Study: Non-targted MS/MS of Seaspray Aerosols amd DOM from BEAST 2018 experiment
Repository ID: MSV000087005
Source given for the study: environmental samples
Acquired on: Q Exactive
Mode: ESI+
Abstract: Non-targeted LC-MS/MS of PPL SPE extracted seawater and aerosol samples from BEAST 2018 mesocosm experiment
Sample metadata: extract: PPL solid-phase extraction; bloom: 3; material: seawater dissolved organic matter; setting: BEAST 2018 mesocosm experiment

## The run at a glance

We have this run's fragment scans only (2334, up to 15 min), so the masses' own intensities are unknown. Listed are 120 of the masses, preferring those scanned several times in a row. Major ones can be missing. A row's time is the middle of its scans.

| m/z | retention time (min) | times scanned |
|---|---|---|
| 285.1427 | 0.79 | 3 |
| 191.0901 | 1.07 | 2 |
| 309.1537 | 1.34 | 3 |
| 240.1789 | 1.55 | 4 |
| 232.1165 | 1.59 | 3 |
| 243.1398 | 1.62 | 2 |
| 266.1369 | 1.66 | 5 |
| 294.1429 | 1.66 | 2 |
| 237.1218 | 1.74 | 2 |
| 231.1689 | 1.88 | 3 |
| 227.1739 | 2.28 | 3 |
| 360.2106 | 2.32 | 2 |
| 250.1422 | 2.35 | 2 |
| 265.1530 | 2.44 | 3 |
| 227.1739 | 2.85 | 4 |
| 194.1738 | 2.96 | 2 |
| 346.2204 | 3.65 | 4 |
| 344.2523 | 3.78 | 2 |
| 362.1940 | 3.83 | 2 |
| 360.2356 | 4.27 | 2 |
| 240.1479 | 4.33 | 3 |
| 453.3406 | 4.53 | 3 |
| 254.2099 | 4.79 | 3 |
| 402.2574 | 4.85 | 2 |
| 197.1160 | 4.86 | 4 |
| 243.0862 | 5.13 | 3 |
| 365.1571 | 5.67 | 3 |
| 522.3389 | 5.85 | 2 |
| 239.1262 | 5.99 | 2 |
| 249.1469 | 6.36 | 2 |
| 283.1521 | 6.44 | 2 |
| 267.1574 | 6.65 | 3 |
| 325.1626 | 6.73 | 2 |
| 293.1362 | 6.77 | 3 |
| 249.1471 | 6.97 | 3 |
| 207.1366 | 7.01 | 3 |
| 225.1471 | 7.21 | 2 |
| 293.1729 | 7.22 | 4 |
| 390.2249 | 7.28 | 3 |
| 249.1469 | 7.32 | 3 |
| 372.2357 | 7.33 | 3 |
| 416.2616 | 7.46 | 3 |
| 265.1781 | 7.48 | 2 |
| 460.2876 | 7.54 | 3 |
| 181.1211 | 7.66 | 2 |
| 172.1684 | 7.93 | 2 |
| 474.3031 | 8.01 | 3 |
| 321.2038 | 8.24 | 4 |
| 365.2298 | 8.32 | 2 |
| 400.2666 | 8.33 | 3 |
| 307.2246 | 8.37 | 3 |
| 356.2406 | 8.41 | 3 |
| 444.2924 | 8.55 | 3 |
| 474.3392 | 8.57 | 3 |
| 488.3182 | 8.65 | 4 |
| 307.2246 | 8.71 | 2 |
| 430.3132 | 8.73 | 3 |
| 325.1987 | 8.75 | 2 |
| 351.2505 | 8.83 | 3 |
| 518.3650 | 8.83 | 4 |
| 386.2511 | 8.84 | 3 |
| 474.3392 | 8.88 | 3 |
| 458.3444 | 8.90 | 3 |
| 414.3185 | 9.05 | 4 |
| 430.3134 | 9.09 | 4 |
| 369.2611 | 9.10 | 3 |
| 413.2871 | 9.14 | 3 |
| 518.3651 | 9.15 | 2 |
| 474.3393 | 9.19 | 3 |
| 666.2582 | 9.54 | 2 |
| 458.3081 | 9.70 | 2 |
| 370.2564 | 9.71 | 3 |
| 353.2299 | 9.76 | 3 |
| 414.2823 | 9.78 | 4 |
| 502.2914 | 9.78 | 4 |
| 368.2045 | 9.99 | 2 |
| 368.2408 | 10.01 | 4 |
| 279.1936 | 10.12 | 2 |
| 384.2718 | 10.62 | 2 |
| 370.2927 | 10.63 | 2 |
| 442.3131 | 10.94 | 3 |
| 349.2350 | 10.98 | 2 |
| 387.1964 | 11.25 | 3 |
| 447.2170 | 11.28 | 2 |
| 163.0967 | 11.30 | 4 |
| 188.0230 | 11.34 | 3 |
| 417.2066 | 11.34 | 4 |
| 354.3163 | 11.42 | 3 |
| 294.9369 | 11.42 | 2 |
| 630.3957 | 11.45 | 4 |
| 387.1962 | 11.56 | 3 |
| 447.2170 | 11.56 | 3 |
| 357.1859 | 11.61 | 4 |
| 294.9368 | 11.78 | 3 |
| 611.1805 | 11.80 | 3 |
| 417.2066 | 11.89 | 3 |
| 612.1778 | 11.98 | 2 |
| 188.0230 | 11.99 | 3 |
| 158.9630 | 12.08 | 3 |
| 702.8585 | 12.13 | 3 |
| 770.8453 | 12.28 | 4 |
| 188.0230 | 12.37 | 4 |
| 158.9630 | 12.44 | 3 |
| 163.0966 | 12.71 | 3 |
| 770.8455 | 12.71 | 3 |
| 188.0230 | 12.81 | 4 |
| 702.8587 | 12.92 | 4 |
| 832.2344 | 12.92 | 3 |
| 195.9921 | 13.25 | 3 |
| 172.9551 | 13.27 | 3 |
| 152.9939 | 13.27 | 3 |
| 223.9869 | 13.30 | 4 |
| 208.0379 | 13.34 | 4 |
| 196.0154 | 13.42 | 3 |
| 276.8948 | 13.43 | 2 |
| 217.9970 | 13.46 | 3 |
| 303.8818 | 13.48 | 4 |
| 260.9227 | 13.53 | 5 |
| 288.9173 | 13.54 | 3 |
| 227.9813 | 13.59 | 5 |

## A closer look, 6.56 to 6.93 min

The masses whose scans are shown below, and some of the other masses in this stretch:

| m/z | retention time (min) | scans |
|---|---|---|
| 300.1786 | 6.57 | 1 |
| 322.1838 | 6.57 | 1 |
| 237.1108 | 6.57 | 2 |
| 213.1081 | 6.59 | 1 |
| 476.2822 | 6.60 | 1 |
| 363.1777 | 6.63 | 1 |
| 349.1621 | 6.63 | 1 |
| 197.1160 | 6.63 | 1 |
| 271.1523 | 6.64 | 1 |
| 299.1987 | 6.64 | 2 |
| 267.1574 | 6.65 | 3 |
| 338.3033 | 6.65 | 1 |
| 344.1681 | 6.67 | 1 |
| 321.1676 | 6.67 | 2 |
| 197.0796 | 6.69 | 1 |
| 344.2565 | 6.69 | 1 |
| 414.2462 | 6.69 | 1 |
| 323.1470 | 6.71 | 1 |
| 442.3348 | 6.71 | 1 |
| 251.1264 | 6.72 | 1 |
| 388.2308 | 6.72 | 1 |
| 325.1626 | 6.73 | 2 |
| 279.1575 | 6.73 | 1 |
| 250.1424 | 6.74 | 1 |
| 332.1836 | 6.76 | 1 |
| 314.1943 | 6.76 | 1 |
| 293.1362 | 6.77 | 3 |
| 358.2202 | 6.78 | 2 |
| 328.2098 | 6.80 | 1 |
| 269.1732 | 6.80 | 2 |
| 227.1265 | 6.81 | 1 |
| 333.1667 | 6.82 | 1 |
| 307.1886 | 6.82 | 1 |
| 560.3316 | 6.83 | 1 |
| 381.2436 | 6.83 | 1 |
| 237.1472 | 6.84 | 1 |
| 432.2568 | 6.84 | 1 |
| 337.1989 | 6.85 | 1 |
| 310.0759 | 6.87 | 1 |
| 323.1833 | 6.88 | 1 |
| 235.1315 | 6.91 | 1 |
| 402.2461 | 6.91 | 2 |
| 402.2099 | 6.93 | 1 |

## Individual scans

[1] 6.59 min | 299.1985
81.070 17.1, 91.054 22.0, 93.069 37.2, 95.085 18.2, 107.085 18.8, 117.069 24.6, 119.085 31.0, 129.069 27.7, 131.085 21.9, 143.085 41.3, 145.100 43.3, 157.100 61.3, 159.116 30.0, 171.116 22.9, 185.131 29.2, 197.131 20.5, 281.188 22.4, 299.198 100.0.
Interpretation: The ion is C20H27O2+. Confidence 1.00.
Peaks: 299.198 C20H27O2+ (precursor) | 281.188 C20H25O+ (H2O lost) | 197.131 C15H17+ | 185.131 C14H17+ | 171.116 C13H15+ | 159.116 C12H15+ | 157.100 C12H13+ | 145.100 C11H13+ | 143.085 C11H11+ | 131.085 C10H11+ | 129.069 C10H9+ | 119.085 C9H11+ | 117.069 C9H9+ | 107.085 C8H11+ | 95.085 C7H11+ | 93.069 C7H9+ | 91.054 C7H7+ | 81.070 C6H9+

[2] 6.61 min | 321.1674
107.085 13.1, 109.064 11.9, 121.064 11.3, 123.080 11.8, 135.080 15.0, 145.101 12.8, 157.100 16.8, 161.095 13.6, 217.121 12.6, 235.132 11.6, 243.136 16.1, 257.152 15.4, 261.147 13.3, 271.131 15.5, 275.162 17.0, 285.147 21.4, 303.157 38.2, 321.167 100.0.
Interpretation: The ion is C18H25O5+. Confidence 0.99.
Peaks: 321.167 C18H25O5+ (precursor) | 303.157 C18H23O4+ (H2O lost) | 285.147 C18H21O3+ (2 H2O lost) | 275.162 C17H23O3+ (CH2O2 lost) | 271.131 C17H19O3+ | 261.147 C16H21O3+ (C2H4O2 lost) | 257.152 C17H21O2+ (CH2O2 + H2O lost) | 243.136 C16H19O2+ (C2H6O3 lost) | 235.132 C14H19O3+ (C4H6O2 lost) | 217.121 C14H17O2+ | 161.095 C11H13O+ | 157.100 C12H13+ | 145.101 C11H13+ | 135.080 C9H11O+ | 123.080 C8H11O+ | 121.064 C8H9O+ | 109.064 C7H9O+ | 107.085 C8H11+

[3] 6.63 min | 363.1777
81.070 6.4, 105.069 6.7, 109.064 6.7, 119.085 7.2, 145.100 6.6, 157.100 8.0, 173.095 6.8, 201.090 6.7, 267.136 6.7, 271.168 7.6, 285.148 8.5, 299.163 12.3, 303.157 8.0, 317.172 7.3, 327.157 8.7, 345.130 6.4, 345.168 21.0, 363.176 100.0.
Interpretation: Ion C20H27O6+, likely [M+H]+ of C20H26O6; structure open. Confidence 0.83.
Peaks: 363.176 C20H27O6+ (precursor) | 345.168 C20H25O5+ (H2O lost) | 327.157 C20H23O4+ (2 H2O lost) | 317.172 C19H25O4+ (CH2O2 lost) | 303.157 C18H23O4+ (C2H4O2 lost) | 299.163 C19H23O3+ (CH2O2 + H2O lost) | 285.148 C18H21O3+ (C2H6O3 lost) | 271.168 C18H23O2+ (C2H4O4 lost) | 267.136 C18H19O2+ | 201.090 C13H13O2+ | 173.095 C12H13O+ | 157.100 C12H13+ | 145.100 C11H13+ | 119.085 C9H11+ | 109.064 C7H9O+ | 105.069 C8H9+ | 81.070 C6H9+

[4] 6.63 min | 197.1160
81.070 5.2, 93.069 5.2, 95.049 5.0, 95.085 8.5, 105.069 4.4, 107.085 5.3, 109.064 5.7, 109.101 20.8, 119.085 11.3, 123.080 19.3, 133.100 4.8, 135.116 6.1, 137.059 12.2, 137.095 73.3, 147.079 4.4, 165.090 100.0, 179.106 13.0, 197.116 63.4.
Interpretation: The ion is C11H17O3+. Confidence 1.00.
Peaks: 197.116 C11H17O3+ (precursor) | 179.106 C11H15O2+ (H2O lost) | 165.090 C10H13O2+ (CH4O lost) | 147.079 C10H11O+ | 137.095 C9H13O+ (C2H4O2 lost) | 137.059 C8H9O2+ (C3H8O lost) | 135.116 C10H15+ (CH2O3 lost) | 133.100 C10H13+ (CH2O2 + H2O lost) | 123.080 C8H11O+ (C3H6O2 lost) | 119.085 C9H11+ (C2H6O3 lost) | 109.101 C8H13+ (C3H4O3 lost) | 109.064 C7H9O+ (C4H8O2 lost) | 107.085 C8H11+ (C3H6O3 lost) | 105.069 C8H9+ (C3H8O3 lost) | 95.085 C7H11+ | 95.049 C6H7O+ | 93.069 C7H9+ | 81.070 C6H9+

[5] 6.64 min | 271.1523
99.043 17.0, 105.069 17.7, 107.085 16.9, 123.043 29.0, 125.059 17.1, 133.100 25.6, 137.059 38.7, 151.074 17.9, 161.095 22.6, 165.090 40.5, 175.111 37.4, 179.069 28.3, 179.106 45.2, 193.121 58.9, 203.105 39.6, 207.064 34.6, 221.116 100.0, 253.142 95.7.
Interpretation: The ion is C14H23O5+. Confidence 1.00.
Peaks: 253.142 C14H21O4+ (H2O lost) | 221.116 C13H17O3+ | 203.105 C13H15O2+ | 193.121 C12H17O2+ (C2H6O3 lost) | 179.106 C11H15O2+ (C3H8O3 lost) | 175.111 C12H15O+ | 165.090 C10H13O2+ | 161.095 C11H13O+ | 151.074 C9H11O2+ | 137.059 C8H9O2+ | 133.100 C10H13+ | 125.059 C7H9O2+ | 123.043 C7H7O2+ | 107.085 C8H11+ | 105.069 C8H9+ | 99.043 C5H7O2+

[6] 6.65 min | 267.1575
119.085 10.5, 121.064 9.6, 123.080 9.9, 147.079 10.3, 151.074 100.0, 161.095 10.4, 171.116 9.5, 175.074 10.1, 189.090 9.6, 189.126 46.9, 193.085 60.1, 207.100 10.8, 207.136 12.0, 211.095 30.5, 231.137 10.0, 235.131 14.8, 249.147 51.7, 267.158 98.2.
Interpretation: The ion is C15H23O4+. Confidence 1.00.
Peaks: 267.158 C15H23O4+ (precursor) | 249.147 C15H21O3+ (H2O lost) | 235.131 C14H19O3+ (CH4O lost) | 231.137 C15H19O2+ (2 H2O lost) | 211.095 C11H15O4+ (C4H8 lost) | 207.136 C13H19O2+ (C2H4O2 lost) | 207.100 C12H15O3+ (C3H8O lost) | 193.085 C11H13O3+ (C4H10O lost) | 189.126 C13H17O+ (C2H6O3 lost) | 189.090 C12H13O2+ | 171.116 C13H15+ | 161.095 C11H13O+ | 151.074 C9H11O2+ | 147.079 C10H11O+ | 123.080 C8H11O+ | 121.064 C8H9O+ | 119.085 C9H11+

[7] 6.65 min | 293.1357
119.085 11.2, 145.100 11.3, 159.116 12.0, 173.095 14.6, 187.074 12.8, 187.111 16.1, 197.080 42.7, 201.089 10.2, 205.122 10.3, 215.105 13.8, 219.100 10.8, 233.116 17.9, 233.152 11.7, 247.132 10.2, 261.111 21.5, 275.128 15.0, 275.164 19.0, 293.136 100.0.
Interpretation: Tentative composition C16H21O5+. Confidence 0.80.
Peaks: 293.136 C16H21O5+ (precursor) | 261.111 C15H17O4+ (CH4O lost) | 247.132 C15H19O3+ (CH2O2 lost) | 233.116 C14H17O3+ (C2H4O2 lost) | 219.100 C13H15O3+ (C3H6O2 lost) | 215.105 C14H15O2+ (C2H6O3 lost) | 205.122 C13H17O2+ (C3H4O3 lost) | 201.089 C13H13O2+ (C3H8O3 lost) | 197.080 C10H13O4+ (C6H8O lost) | 187.111 C13H15O+ | 187.074 C12H11O2+ | 173.095 C12H13O+ | 159.116 C12H15+ | 145.100 C11H13+ | 119.085 C9H11+

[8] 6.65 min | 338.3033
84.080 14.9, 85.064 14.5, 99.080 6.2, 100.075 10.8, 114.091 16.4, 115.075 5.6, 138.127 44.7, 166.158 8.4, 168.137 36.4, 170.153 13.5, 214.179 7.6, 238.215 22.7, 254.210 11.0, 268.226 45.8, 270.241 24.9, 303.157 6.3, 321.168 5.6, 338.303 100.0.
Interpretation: The ion is C21H40NO2+. Confidence 0.98.
Peaks: 338.303 C21H40NO2+ (precursor) | 270.241 C16H32NO2+ (C5H8 lost) | 268.226 C16H30NO2+ (C5H10 lost) | 254.210 C15H28NO2+ (C6H12 lost) | 238.215 C15H28NO+ | 214.179 C12H24NO2+ | 170.153 C10H20NO+ | 168.137 C10H18NO+ | 166.158 C11H20N+ | 138.127 C9H16N+ | 115.075 C6H11O2+ | 114.091 C6H12NO+ | 100.075 C5H10NO+ | 99.080 C6H11O+ | 85.064 C5H9O+ | 84.080 C5H10N+

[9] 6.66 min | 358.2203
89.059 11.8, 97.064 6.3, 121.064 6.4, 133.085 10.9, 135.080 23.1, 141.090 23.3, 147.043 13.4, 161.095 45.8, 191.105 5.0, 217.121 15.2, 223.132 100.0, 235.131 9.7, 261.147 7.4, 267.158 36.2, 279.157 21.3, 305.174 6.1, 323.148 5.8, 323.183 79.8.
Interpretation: Ion C18H32NO6+, likely [M+NH4]+ of C18H28O6; structure open. Confidence 0.99.
Peaks: 323.183 C18H27O5+ (H2O + NH3 lost) | 279.157 C16H23O4+ | 267.158 C15H23O4+ (C3H9NO2 lost) | 261.147 C16H21O3+ | 223.132 C13H19O3+ | 191.105 C12H15O2+ | 161.095 C11H13O+ | 147.043 C9H7O2+ | 141.090 C8H13O2+ | 135.080 C9H11O+ | 133.085 C6H13O3+ | 121.064 C8H9O+ | 97.064 C6H9O+ | 89.059 C4H9O2+

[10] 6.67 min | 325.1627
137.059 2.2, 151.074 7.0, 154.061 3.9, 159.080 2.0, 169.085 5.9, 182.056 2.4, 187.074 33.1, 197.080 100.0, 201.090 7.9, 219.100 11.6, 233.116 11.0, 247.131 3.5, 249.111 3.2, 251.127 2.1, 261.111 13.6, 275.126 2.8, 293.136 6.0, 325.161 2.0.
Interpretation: Ion C17H25O6+, likely [M+H]+ of C17H24O6; structure open. Confidence 0.97.
Possible structures for C17H24O6 [M+H]+ (probability): COC(=O)CCC(C)=CCc1c(C)c(O)c(OC)c(OC)c1O 0.12 | something else 0.88
Peaks: 325.161 C17H25O6+ (precursor) | 293.136 C16H21O5+ (CH4O lost) | 261.111 C15H17O4+ | 233.116 C14H17O3+ (C3H8O3 lost) | 219.100 C13H15O3+ | 197.080 C10H13O4+ | 169.085 C9H13O3+ | 151.074 C9H11O2+

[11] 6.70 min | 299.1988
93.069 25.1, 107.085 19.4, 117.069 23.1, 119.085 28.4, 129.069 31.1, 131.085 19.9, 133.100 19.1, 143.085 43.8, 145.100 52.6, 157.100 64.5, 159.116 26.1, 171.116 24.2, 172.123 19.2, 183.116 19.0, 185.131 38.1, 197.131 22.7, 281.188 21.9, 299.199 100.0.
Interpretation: The ion is C20H27O2+. Confidence 1.00.
Peaks: 299.199 C20H27O2+ (precursor) | 281.188 C20H25O+ (H2O lost) | 197.131 C15H17+ | 185.131 C14H17+ | 183.116 C14H15+ | 172.123 C13H16+• | 171.116 C13H15+ | 159.116 C12H15+ | 157.100 C12H13+ | 145.100 C11H13+ | 143.085 C11H11+ | 133.100 C10H13+ | 131.085 C10H11+ | 129.069 C10H9+ | 119.085 C9H11+ | 117.069 C9H9+ | 107.085 C8H11+ | 93.069 C7H9+

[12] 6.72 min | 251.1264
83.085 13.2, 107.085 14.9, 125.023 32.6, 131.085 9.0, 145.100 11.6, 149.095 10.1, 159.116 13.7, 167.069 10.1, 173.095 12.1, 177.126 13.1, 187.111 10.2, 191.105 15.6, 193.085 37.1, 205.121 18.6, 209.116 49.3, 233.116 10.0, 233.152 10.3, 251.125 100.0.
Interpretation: The ion is C14H19O4+. Confidence 1.00.
Peaks: 251.125 C14H19O4+ (precursor) | 233.116 C14H17O3+ (H2O lost) | 209.116 C12H17O3+ (C2H2O lost) | 205.121 C13H17O2+ (CH2O2 lost) | 193.085 C11H13O3+ (C3H6O lost) | 191.105 C12H15O2+ (C2H4O2 lost) | 187.111 C13H15O+ (CH2O2 + H2O lost) | 177.126 C12H17O+ (C2H2O3 lost) | 173.095 C12H13O+ (C2H6O3 lost) | 167.069 C9H11O3+ (C5H8O lost) | 159.116 C12H15+ (C2H4O4 lost) | 149.095 C10H13O+ | 145.100 C11H13+ | 131.085 C10H11+ | 125.023 C6H5O3+ | 107.085 C8H11+ | 83.085 C6H11+

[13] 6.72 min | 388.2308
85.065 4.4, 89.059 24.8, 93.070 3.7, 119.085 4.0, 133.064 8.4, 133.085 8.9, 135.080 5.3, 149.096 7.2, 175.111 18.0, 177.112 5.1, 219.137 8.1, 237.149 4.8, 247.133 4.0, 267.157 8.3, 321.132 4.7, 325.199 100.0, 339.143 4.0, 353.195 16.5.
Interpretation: Ion C19H34NO7+, likely [M+NH4]+ of C19H30O7; structure open. Confidence 0.94.
Peaks: 325.199 C18H29O5+ (CH5NO2 lost) | 267.157 C15H23O4+ | 177.112 C8H17O4+ | 175.111 C12H15O+ | 149.096 C10H13O+ | 135.080 C9H11O+ | 133.085 C6H13O3+ | 133.064 C9H9O+ | 119.085 C9H11+ | 89.059 C4H9O2+ | 85.065 C5H9O+

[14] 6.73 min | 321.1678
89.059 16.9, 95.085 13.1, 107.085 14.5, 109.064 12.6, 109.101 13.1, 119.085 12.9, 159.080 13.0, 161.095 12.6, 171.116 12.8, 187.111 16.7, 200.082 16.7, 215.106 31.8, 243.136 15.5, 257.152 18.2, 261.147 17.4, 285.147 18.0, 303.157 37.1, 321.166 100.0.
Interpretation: Ion C18H25O5+, likely [M+H]+ of C18H24O5; structure open. Confidence 0.88.
Peaks: 321.166 C18H25O5+ (precursor) | 303.157 C18H23O4+ (H2O lost) | 285.147 C18H21O3+ (2 H2O lost) | 261.147 C16H21O3+ (C2H4O2 lost) | 257.152 C17H21O2+ (CH2O2 + H2O lost) | 243.136 C16H19O2+ (C2H6O3 lost) | 215.106 C14H15O2+ | 200.082 C13H12O2+• | 187.111 C13H15O+ | 171.116 C13H15+ | 161.095 C11H13O+ | 159.080 C11H11O+ | 119.085 C9H11+ | 109.101 C8H13+ | 109.064 C7H9O+ | 107.085 C8H11+ | 95.085 C7H11+

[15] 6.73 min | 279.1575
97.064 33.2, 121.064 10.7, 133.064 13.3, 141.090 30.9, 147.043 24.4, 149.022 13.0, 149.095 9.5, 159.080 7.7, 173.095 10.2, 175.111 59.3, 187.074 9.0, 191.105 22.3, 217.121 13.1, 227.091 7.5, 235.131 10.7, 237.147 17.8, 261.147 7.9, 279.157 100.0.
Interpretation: The ion is C16H23O4+. Confidence 1.00.
Peaks: 279.157 C16H23O4+ (precursor) | 261.147 C16H21O3+ (H2O lost) | 237.147 C14H21O3+ (C2H2O lost) | 235.131 C14H19O3+ (C2H4O lost) | 217.121 C14H17O2+ (C2H6O2 lost) | 191.105 C12H15O2+ (C4H8O2 lost) | 175.111 C12H15O+ | 173.095 C12H13O+ | 159.080 C11H11O+ | 149.095 C10H13O+ | 149.022 C8H5O3+ | 147.043 C9H7O2+ | 141.090 C8H13O2+ | 133.064 C9H9O+ | 121.064 C8H9O+ | 97.064 C6H9O+

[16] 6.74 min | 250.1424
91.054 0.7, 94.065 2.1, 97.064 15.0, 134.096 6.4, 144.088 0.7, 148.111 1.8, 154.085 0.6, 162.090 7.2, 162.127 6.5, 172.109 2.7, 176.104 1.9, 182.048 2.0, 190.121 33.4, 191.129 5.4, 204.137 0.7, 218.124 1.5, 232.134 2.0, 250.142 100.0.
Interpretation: The ion is C14H20NO3+. Confidence 1.00.
Peaks: 250.142 C14H20NO3+ (precursor) | 191.129 C12H17NO+• | 190.121 C12H16NO+ (C2H4O2 lost) | 162.127 C11H16N+ (C3H4O3 lost) | 162.090 C10H12NO+ (C4H8O2 lost) | 148.111 C10H14N+ | 134.096 C9H12N+ | 97.064 C6H9O+ | 94.065 C6H8N+

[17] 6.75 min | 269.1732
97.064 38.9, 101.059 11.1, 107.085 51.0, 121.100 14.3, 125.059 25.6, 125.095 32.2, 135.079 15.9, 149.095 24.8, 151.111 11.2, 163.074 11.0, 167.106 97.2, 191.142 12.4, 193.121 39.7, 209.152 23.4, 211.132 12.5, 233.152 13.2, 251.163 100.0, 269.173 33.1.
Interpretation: The ion is C15H25O4+. Confidence 1.00.
Peaks: 269.173 C15H25O4+ (precursor) | 251.163 C15H23O3+ (H2O lost) | 233.152 C15H21O2+ (2 H2O lost) | 211.132 C12H19O3+ (C3H6O lost) | 209.152 C13H21O2+ (C2H4O2 lost) | 193.121 C12H17O2+ (C3H8O2 lost) | 191.142 C13H19O+ (C2H6O3 lost) | 167.106 C10H15O2+ | 151.111 C10H15O+ | 149.095 C10H13O+ | 135.079 C9H11O+ | 125.095 C8H13O+ | 125.059 C7H9O2+ | 121.100 C9H13+ | 107.085 C8H11+ | 101.059 C5H9O2+ | 97.064 C6H9O+

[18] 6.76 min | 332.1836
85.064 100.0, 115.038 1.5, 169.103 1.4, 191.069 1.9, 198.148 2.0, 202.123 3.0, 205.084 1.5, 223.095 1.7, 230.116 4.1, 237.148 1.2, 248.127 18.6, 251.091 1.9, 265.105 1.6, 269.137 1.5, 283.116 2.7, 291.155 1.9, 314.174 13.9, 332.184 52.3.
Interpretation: The ion is C19H26NO4+. Confidence 0.97.
Peaks: 332.184 C19H26NO4+ (precursor) | 314.174 C19H24NO3+ (H2O lost) | 248.127 C14H18NO3+ (C5H8O lost) | 230.116 C14H16NO2+ | 85.064 C5H9O+

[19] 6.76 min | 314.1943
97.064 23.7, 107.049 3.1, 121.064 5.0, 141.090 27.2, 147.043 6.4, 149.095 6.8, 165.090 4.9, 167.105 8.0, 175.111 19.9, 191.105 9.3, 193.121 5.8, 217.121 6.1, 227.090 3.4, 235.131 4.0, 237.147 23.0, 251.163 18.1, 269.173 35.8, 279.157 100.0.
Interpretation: Ion C16H28NO5+, likely [M+NH4]+ of C16H24O5; structure open. Confidence 0.99.
Peaks: 279.157 C16H23O4+ (H2O + NH3 lost) | 269.173 C15H25O4+ (CH3NO lost) | 251.163 C15H23O3+ (CH5NO2 lost) | 237.147 C14H21O3+ (C2H7NO2 lost) | 217.121 C14H17O2+ | 193.121 C12H17O2+ | 167.105 C10H15O2+ | 165.090 C10H13O2+ | 149.095 C10H13O+ | 147.043 C9H7O2+ | 141.090 C8H13O2+ | 121.064 C8H9O+ | 97.064 C6H9O+

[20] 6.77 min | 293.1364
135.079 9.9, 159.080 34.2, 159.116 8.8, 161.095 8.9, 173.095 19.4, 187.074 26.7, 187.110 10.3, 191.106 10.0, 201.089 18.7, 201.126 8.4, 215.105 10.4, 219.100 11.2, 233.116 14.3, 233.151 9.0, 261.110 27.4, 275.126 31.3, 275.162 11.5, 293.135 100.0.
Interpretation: The ion is C16H21O5+. Confidence 1.00.
Peaks: 293.135 C16H21O5+ (precursor) | 275.126 C16H19O4+ (H2O lost) | 261.110 C15H17O4+ (CH4O lost) | 233.116 C14H17O3+ (C2H4O2 lost) | 219.100 C13H15O3+ (C3H6O2 lost) | 215.105 C14H15O2+ (C2H6O3 lost) | 201.126 C14H17O+ (C2H4O4 lost) | 201.089 C13H13O2+ (C3H8O3 lost) | 191.106 C12H15O2+ | 187.110 C13H15O+ | 187.074 C12H11O2+ | 173.095 C12H13O+ | 161.095 C11H13O+ | 159.116 C12H15+ | 159.080 C11H11O+ | 135.079 C9H11O+

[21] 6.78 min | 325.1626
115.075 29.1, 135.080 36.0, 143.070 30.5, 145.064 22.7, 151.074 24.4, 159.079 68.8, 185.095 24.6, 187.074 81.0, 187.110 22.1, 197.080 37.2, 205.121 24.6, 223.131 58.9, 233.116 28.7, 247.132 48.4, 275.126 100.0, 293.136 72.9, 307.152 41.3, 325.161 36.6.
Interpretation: The ion is C17H25O6+. Confidence 1.00.
Peaks: 325.161 C17H25O6+ (precursor) | 307.152 C17H23O5+ (H2O lost) | 293.136 C16H21O5+ (CH4O lost) | 275.126 C16H19O4+ | 247.132 C15H19O3+ (C2H6O3 lost) | 233.116 C14H17O3+ (C3H8O3 lost) | 223.131 C13H19O3+ | 205.121 C13H17O2+ | 197.080 C10H13O4+ | 187.110 C13H15O+ | 159.079 C11H11O+ | 151.074 C9H11O2+ | 145.064 C10H9O+ | 143.070 C7H11O3+ | 135.080 C9H11O+ | 115.075 C6H11O2+

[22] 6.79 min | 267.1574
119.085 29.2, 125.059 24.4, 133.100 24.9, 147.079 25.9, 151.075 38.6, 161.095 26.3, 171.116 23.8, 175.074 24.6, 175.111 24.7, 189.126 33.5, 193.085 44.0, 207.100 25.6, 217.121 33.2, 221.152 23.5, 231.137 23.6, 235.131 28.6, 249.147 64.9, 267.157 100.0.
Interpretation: The ion is C15H23O4+. Confidence 1.00.
Peaks: 267.157 C15H23O4+ (precursor) | 249.147 C15H21O3+ (H2O lost) | 235.131 C14H19O3+ (CH4O lost) | 231.137 C15H19O2+ (2 H2O lost) | 221.152 C14H21O2+ (CH2O2 lost) | 217.121 C14H17O2+ | 207.100 C12H15O3+ (C3H8O lost) | 193.085 C11H13O3+ (C4H10O lost) | 189.126 C13H17O+ (C2H6O3 lost) | 175.111 C12H15O+ (C3H8O3 lost) | 171.116 C13H15+ | 161.095 C11H13O+ | 151.075 C9H11O2+ | 147.079 C10H11O+ | 133.100 C10H13+ | 125.059 C7H9O2+ | 119.085 C9H11+

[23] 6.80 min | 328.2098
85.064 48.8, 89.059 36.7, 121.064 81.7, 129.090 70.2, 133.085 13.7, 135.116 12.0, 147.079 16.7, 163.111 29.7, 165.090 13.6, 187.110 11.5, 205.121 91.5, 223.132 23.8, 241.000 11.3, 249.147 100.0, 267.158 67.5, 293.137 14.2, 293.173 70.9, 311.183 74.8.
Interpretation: The ion is C17H30NO5+. Confidence 0.92.
Peaks: 311.183 C17H27O5+ (NH3 lost) | 293.173 C17H25O4+ (H2O + NH3 lost) | 267.158 C15H23O4+ (C2H7NO lost) | 249.147 C15H21O3+ | 223.132 C13H19O3+ | 165.090 C10H13O2+ | 163.111 C11H15O+ | 147.079 C10H11O+ | 135.116 C10H15+ | 129.090 C7H13O2+ | 121.064 C8H9O+ | 85.064 C5H9O+

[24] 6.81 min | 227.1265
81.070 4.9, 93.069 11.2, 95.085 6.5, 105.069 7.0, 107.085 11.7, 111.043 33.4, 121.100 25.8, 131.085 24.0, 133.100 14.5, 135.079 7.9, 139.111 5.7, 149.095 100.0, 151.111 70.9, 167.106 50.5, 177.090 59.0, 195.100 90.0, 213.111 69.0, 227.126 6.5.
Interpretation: Ion C12H19O4+, likely [M+H]+ of C12H18O4; structure open. Confidence 0.99.
Peaks: 227.126 C12H19O4+ (precursor) | 213.111 C11H17O4+ (CH2 lost) | 195.100 C11H15O3+ (CH4O lost) | 177.090 C11H13O2+ | 167.106 C10H15O2+ (C2H4O2 lost) | 151.111 C10H15O+ (C2H4O3 lost) | 149.095 C10H13O+ (C2H6O3 lost) | 139.111 C9H15O+ (C3H4O3 lost) | 135.079 C9H11O+ (C3H8O3 lost) | 133.100 C10H13+ (C2H6O4 lost) | 131.085 C10H11+ | 121.100 C9H13+ | 111.043 C6H7O2+ | 107.085 C8H11+ | 105.069 C8H9+ | 95.085 C7H11+ | 93.069 C7H9+ | 81.070 C6H9+

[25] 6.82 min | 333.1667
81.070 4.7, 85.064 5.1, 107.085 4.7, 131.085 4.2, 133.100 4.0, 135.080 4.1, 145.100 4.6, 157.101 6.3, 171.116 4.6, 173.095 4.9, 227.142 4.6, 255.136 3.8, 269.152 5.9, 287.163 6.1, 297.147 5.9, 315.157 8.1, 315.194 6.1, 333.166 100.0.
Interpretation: The ion is C19H25O5+. Confidence 1.00.
Peaks: 333.166 C19H25O5+ (precursor) | 315.157 C19H23O4+ (H2O lost) | 297.147 C19H21O3+ (2 H2O lost) | 287.163 C18H23O3+ (CH2O2 lost) | 269.152 C18H21O2+ (CH2O2 + H2O lost) | 255.136 C17H19O2+ (C2H6O3 lost) | 227.142 C16H19O+ | 173.095 C12H13O+ | 171.116 C13H15+ | 157.101 C12H13+ | 145.100 C11H13+ | 135.080 C9H11O+ | 133.100 C10H13+ | 131.085 C10H11+ | 107.085 C8H11+ | 85.064 C5H9O+ | 81.070 C6H9+

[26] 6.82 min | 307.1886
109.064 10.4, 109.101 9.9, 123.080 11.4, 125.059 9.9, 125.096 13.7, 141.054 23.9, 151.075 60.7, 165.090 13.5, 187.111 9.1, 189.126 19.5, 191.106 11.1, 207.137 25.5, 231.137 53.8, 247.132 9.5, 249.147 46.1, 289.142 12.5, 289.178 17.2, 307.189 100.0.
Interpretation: The ion is C18H27O4+. Confidence 1.00.
Peaks: 307.189 C18H27O4+ (precursor) | 289.178 C18H25O3+ (H2O lost) | 249.147 C15H21O3+ (C3H6O lost) | 247.132 C15H19O3+ (C3H8O lost) | 231.137 C15H19O2+ (C3H8O2 lost) | 207.137 C13H19O2+ | 191.106 C12H15O2+ | 189.126 C13H17O+ | 187.111 C13H15O+ | 165.090 C10H13O2+ | 151.075 C9H11O2+ | 141.054 C7H9O3+ | 125.096 C8H13O+ | 125.059 C7H9O2+ | 123.080 C8H11O+ | 109.101 C8H13+ | 109.064 C7H9O+

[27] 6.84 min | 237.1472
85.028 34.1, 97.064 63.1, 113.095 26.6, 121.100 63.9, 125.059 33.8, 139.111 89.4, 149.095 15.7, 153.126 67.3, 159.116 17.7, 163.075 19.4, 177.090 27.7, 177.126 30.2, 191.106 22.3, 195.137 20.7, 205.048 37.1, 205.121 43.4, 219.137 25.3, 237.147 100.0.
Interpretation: The ion is C14H21O3+. Confidence 0.99.
Peaks: 237.147 C14H21O3+ (precursor) | 219.137 C14H19O2+ (H2O lost) | 205.121 C13H17O2+ (CH4O lost) | 195.137 C12H19O2+ (C2H2O lost) | 191.106 C12H15O2+ (C2H6O lost) | 177.126 C12H17O+ (C2H4O2 lost) | 177.090 C11H13O2+ (C3H8O lost) | 163.075 C10H11O2+ (C4H10O lost) | 159.116 C12H15+ (C2H6O3 lost) | 153.126 C10H17O+ (C4H4O2 lost) | 149.095 C10H13O+ (C4H8O2 lost) | 139.111 C9H15O+ (C5H6O2 lost) | 125.059 C7H9O2+ | 121.100 C9H13+ | 113.095 C7H13O+ | 97.064 C6H9O+ | 85.028 C4H5O2+

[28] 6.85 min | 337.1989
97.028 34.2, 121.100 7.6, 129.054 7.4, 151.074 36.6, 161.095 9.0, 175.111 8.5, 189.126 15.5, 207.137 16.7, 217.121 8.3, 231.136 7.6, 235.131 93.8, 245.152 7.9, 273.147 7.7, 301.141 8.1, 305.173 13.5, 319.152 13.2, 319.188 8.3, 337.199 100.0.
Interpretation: The ion is C19H29O5+. Confidence 1.00.
Peaks: 337.199 C19H29O5+ (precursor) | 319.188 C19H27O4+ (H2O lost) | 305.173 C18H25O4+ (CH4O lost) | 273.147 C17H21O3+ | 245.152 C16H21O2+ (C3H8O3 lost) | 235.131 C14H19O3+ | 231.136 C15H19O2+ | 217.121 C14H17O2+ | 207.137 C13H19O2+ | 189.126 C13H17O+ | 175.111 C12H15O+ | 161.095 C11H13O+ | 151.074 C9H11O2+ | 129.054 C6H9O3+ | 121.100 C9H13+ | 97.028 C5H5O2+

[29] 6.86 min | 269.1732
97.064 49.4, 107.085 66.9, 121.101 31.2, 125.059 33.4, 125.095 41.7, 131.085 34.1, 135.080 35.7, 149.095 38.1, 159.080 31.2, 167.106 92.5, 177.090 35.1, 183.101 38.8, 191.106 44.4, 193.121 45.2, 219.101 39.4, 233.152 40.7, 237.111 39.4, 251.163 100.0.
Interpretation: The ion is C15H25O4+. Confidence 1.00.
Peaks: 251.163 C15H23O3+ (H2O lost) | 233.152 C15H21O2+ (2 H2O lost) | 193.121 C12H17O2+ (C3H8O2 lost) | 191.106 C12H15O2+ | 183.101 C10H15O3+ (C5H10O lost) | 167.106 C10H15O2+ | 149.095 C10H13O+ | 135.080 C9H11O+ | 131.085 C10H11+ | 125.095 C8H13O+ | 125.059 C7H9O2+ | 121.101 C9H13+ | 107.085 C8H11+ | 97.064 C6H9O+

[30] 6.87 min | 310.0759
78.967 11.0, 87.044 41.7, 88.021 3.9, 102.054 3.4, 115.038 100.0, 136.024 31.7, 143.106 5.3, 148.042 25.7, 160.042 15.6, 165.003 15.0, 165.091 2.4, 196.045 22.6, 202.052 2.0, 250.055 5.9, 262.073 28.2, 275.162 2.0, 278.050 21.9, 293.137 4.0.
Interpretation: Ion C11H20NO5S2+, likely [M+H]+ of C11H19NO5S2; structure open. Confidence 0.97. Class: Carboxylic acids and derivatives.
Peaks: 278.050 C10H16NO4S2+ (CH4O lost) | 262.073 C10H16NO5S+ (CH4S lost) | 250.055 C9H16NO3S2+ (C2H4O2 lost) | 196.045 C6H14NO2S2+ | 165.003 C5H9O2S2+ | 160.042 C6H10NO2S+ | 148.042 C5H10NO2S+ | 143.106 C8H15O2+ | 115.038 C5H7O3+ | 87.044 C4H7O2+ | 78.967 CH3S2+

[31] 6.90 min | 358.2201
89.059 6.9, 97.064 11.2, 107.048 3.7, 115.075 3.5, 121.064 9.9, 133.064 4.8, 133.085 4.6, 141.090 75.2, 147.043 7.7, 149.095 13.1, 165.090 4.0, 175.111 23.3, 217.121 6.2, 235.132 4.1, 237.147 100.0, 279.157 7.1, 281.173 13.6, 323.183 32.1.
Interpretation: The ion is C18H32NO6+. Confidence 0.98.
Peaks: 323.183 C18H27O5+ (H2O + NH3 lost) | 281.173 C16H25O4+ (C2H7NO2 lost) | 279.157 C16H23O4+ | 237.147 C14H21O3+ | 175.111 C12H15O+ | 149.095 C10H13O+ | 147.043 C9H7O2+ | 141.090 C8H13O2+ | 133.085 C6H13O3+ | 133.064 C9H9O+ | 121.064 C8H9O+ | 97.064 C6H9O+ | 89.059 C4H9O2+

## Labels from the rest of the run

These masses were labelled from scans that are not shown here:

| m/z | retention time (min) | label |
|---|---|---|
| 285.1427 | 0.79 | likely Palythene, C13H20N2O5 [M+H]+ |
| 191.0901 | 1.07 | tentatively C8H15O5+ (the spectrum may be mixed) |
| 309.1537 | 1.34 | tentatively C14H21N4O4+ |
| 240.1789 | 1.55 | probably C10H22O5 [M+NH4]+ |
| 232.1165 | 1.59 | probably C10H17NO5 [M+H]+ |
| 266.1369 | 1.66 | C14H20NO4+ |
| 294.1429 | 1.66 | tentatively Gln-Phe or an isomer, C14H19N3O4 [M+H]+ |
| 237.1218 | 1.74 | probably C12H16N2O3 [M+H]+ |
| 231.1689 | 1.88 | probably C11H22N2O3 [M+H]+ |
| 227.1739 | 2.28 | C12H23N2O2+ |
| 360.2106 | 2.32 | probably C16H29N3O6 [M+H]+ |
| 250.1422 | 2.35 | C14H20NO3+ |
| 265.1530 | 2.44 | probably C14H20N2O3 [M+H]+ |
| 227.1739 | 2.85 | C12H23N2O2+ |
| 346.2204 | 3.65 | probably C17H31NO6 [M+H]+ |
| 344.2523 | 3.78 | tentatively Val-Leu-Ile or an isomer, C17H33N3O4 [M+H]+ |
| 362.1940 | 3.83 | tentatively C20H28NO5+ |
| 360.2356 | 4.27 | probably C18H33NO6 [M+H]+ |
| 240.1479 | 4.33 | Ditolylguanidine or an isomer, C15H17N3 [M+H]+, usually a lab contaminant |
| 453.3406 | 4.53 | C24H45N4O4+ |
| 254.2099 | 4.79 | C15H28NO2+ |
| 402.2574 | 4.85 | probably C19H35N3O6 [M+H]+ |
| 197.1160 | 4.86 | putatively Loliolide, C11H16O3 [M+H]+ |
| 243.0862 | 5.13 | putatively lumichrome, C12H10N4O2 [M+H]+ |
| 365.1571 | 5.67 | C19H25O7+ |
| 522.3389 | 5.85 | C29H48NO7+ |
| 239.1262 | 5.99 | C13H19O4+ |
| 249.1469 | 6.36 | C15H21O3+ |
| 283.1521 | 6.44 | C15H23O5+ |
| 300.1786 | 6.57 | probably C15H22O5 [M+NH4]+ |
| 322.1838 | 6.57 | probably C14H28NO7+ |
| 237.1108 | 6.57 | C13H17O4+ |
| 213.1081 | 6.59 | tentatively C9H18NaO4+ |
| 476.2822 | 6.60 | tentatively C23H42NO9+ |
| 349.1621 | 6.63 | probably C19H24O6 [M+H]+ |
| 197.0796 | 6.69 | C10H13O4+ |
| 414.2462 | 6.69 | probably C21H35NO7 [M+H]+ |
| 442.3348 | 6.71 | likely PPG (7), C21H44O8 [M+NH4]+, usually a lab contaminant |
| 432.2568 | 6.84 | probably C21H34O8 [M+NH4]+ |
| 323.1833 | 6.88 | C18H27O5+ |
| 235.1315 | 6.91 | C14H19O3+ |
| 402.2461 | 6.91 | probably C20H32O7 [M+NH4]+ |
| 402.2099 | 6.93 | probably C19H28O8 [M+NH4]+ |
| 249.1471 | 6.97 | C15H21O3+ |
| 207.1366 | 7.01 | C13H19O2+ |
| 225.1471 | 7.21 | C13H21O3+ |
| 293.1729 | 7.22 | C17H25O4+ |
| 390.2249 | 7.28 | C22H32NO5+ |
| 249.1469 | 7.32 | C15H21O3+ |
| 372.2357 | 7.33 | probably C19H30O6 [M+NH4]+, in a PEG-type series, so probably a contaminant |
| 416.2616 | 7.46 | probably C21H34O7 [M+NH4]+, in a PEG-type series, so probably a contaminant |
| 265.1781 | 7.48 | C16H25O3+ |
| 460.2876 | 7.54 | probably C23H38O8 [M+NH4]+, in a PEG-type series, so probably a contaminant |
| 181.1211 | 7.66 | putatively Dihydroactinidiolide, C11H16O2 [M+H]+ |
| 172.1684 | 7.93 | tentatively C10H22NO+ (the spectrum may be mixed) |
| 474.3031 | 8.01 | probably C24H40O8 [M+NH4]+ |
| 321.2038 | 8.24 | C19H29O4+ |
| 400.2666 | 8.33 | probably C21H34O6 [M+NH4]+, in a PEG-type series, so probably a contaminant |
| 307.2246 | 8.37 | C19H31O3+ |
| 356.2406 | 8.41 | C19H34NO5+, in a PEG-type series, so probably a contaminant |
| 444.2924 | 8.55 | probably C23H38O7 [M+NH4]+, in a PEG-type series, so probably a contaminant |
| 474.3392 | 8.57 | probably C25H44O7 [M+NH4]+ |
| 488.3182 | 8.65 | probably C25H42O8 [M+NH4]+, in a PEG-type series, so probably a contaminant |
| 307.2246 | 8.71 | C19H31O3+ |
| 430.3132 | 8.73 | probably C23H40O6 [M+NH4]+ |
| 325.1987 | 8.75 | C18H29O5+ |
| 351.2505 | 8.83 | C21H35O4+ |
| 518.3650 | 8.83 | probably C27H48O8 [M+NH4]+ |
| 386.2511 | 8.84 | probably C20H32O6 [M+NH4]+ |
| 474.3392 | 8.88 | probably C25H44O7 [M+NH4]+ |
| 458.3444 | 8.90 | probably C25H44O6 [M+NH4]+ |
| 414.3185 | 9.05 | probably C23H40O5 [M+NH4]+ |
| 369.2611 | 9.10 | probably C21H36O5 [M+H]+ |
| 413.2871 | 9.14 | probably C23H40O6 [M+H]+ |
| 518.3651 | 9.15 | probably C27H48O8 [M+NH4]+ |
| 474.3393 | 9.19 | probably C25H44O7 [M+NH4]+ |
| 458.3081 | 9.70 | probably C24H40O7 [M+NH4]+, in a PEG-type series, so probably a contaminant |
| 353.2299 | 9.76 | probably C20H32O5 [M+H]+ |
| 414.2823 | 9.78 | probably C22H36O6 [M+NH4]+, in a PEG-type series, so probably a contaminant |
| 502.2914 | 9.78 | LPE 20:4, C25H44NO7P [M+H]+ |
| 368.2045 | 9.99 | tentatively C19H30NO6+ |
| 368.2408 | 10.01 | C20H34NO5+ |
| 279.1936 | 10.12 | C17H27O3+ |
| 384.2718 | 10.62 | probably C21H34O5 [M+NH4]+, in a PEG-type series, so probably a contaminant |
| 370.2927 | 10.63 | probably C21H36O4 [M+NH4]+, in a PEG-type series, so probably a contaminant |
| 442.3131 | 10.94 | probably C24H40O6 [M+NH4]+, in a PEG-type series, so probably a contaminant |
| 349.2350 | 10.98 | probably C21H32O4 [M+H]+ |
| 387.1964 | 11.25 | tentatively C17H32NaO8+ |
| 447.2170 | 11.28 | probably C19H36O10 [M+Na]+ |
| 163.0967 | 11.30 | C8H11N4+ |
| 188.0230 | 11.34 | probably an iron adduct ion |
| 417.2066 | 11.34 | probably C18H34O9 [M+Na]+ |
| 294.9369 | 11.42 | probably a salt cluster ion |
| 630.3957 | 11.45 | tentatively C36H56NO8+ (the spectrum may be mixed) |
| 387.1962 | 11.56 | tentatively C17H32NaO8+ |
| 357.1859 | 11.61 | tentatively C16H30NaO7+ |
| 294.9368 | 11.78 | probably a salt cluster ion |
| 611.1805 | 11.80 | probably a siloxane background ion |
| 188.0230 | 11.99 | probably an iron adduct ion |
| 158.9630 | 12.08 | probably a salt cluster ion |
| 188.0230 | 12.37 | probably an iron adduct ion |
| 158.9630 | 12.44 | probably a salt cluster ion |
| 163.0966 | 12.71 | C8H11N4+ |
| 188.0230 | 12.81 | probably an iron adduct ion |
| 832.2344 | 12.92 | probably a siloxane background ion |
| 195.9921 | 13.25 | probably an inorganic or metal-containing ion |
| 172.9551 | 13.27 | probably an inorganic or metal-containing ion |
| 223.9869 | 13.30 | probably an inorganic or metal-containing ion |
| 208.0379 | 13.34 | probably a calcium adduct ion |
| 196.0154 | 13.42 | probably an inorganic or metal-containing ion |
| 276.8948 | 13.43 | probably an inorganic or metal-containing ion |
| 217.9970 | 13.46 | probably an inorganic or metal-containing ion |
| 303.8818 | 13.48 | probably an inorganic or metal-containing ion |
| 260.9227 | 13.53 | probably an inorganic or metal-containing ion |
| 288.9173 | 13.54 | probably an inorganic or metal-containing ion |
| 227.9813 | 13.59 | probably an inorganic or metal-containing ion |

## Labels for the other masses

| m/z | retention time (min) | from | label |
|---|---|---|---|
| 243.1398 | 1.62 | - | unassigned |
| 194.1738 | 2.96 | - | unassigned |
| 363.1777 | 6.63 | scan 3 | probably C20H26O6 [M+H]+ |
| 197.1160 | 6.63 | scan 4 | C11H17O3+ |
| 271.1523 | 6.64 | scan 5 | C14H23O5+ |
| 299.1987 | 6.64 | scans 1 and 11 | C20H27O2+ |
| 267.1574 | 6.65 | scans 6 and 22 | C15H23O4+, in a PEG-type series, so probably a contaminant |
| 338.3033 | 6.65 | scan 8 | C21H40NO2+ |
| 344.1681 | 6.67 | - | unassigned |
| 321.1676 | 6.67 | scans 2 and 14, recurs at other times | probably C18H24O5 [M+H]+ (perhaps background, or a peak's tail) |
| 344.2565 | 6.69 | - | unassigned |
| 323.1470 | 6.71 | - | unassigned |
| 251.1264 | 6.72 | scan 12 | C14H19O4+ |
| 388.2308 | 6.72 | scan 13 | probably C19H30O7 [M+NH4]+ |
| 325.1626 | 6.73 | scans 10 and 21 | probably C17H24O6 [M+H]+ |
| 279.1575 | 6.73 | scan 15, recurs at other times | C16H23O4+ (perhaps background, or a peak's tail) |
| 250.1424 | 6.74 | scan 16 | C14H20NO3+ |
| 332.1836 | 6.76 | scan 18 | C19H26NO4+ |
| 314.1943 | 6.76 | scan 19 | probably C16H24O5 [M+NH4]+ |
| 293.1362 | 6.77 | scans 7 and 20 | tentatively C16H21O5+ |
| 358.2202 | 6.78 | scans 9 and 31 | probably C18H28O6 [M+NH4]+ |
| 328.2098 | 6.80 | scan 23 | C17H30NO5+, in a PEG-type series, so probably a contaminant |
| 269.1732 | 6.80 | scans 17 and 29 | C15H25O4+ |
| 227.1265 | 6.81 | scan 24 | probably C12H18O4 [M+H]+ |
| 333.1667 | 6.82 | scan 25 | C19H25O5+ |
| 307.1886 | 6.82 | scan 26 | C18H27O4+ |
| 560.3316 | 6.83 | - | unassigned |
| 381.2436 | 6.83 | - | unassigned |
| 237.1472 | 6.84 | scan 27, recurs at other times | C14H21O3+ (perhaps background, or a peak's tail) |
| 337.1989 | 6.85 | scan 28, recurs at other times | C19H29O5+ (perhaps background, or a peak's tail) |
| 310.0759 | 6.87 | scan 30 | probably C11H19NO5S2 [M+H]+ |
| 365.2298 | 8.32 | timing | probably [M+H-H2O]+ of the molecule that gives 400.2666 (C21H34O6), in a PEG-type series, so probably a contaminant |
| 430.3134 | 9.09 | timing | probably [M+NH4]+ of the molecule that gives 413.2871 (C23H40O6) |
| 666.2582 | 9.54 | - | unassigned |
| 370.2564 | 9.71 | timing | probably [M+NH4]+ of the molecule that gives 353.2299 (C20H32O5) |
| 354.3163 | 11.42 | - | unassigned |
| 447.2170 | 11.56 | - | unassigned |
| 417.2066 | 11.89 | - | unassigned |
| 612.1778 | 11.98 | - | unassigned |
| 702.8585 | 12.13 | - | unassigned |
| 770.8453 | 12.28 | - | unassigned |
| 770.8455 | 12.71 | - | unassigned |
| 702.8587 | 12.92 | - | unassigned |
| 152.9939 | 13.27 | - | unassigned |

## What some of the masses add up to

- At 8.33 min, 2 masses probably come from one molecule, C21H34O6, in a PEG-type series, so probably a contaminant: 400.2666 [M+NH4]+ and 365.2298 [M+H-H2O]+.
- At 9.14 min, 2 masses probably come from one molecule, C23H40O6: 413.2871 [M+H]+ and 430.3134 [M+NH4]+.
- At 9.76 min, 2 masses probably come from one molecule, C20H32O5: 353.2299 [M+H]+ and 370.2564 [M+NH4]+.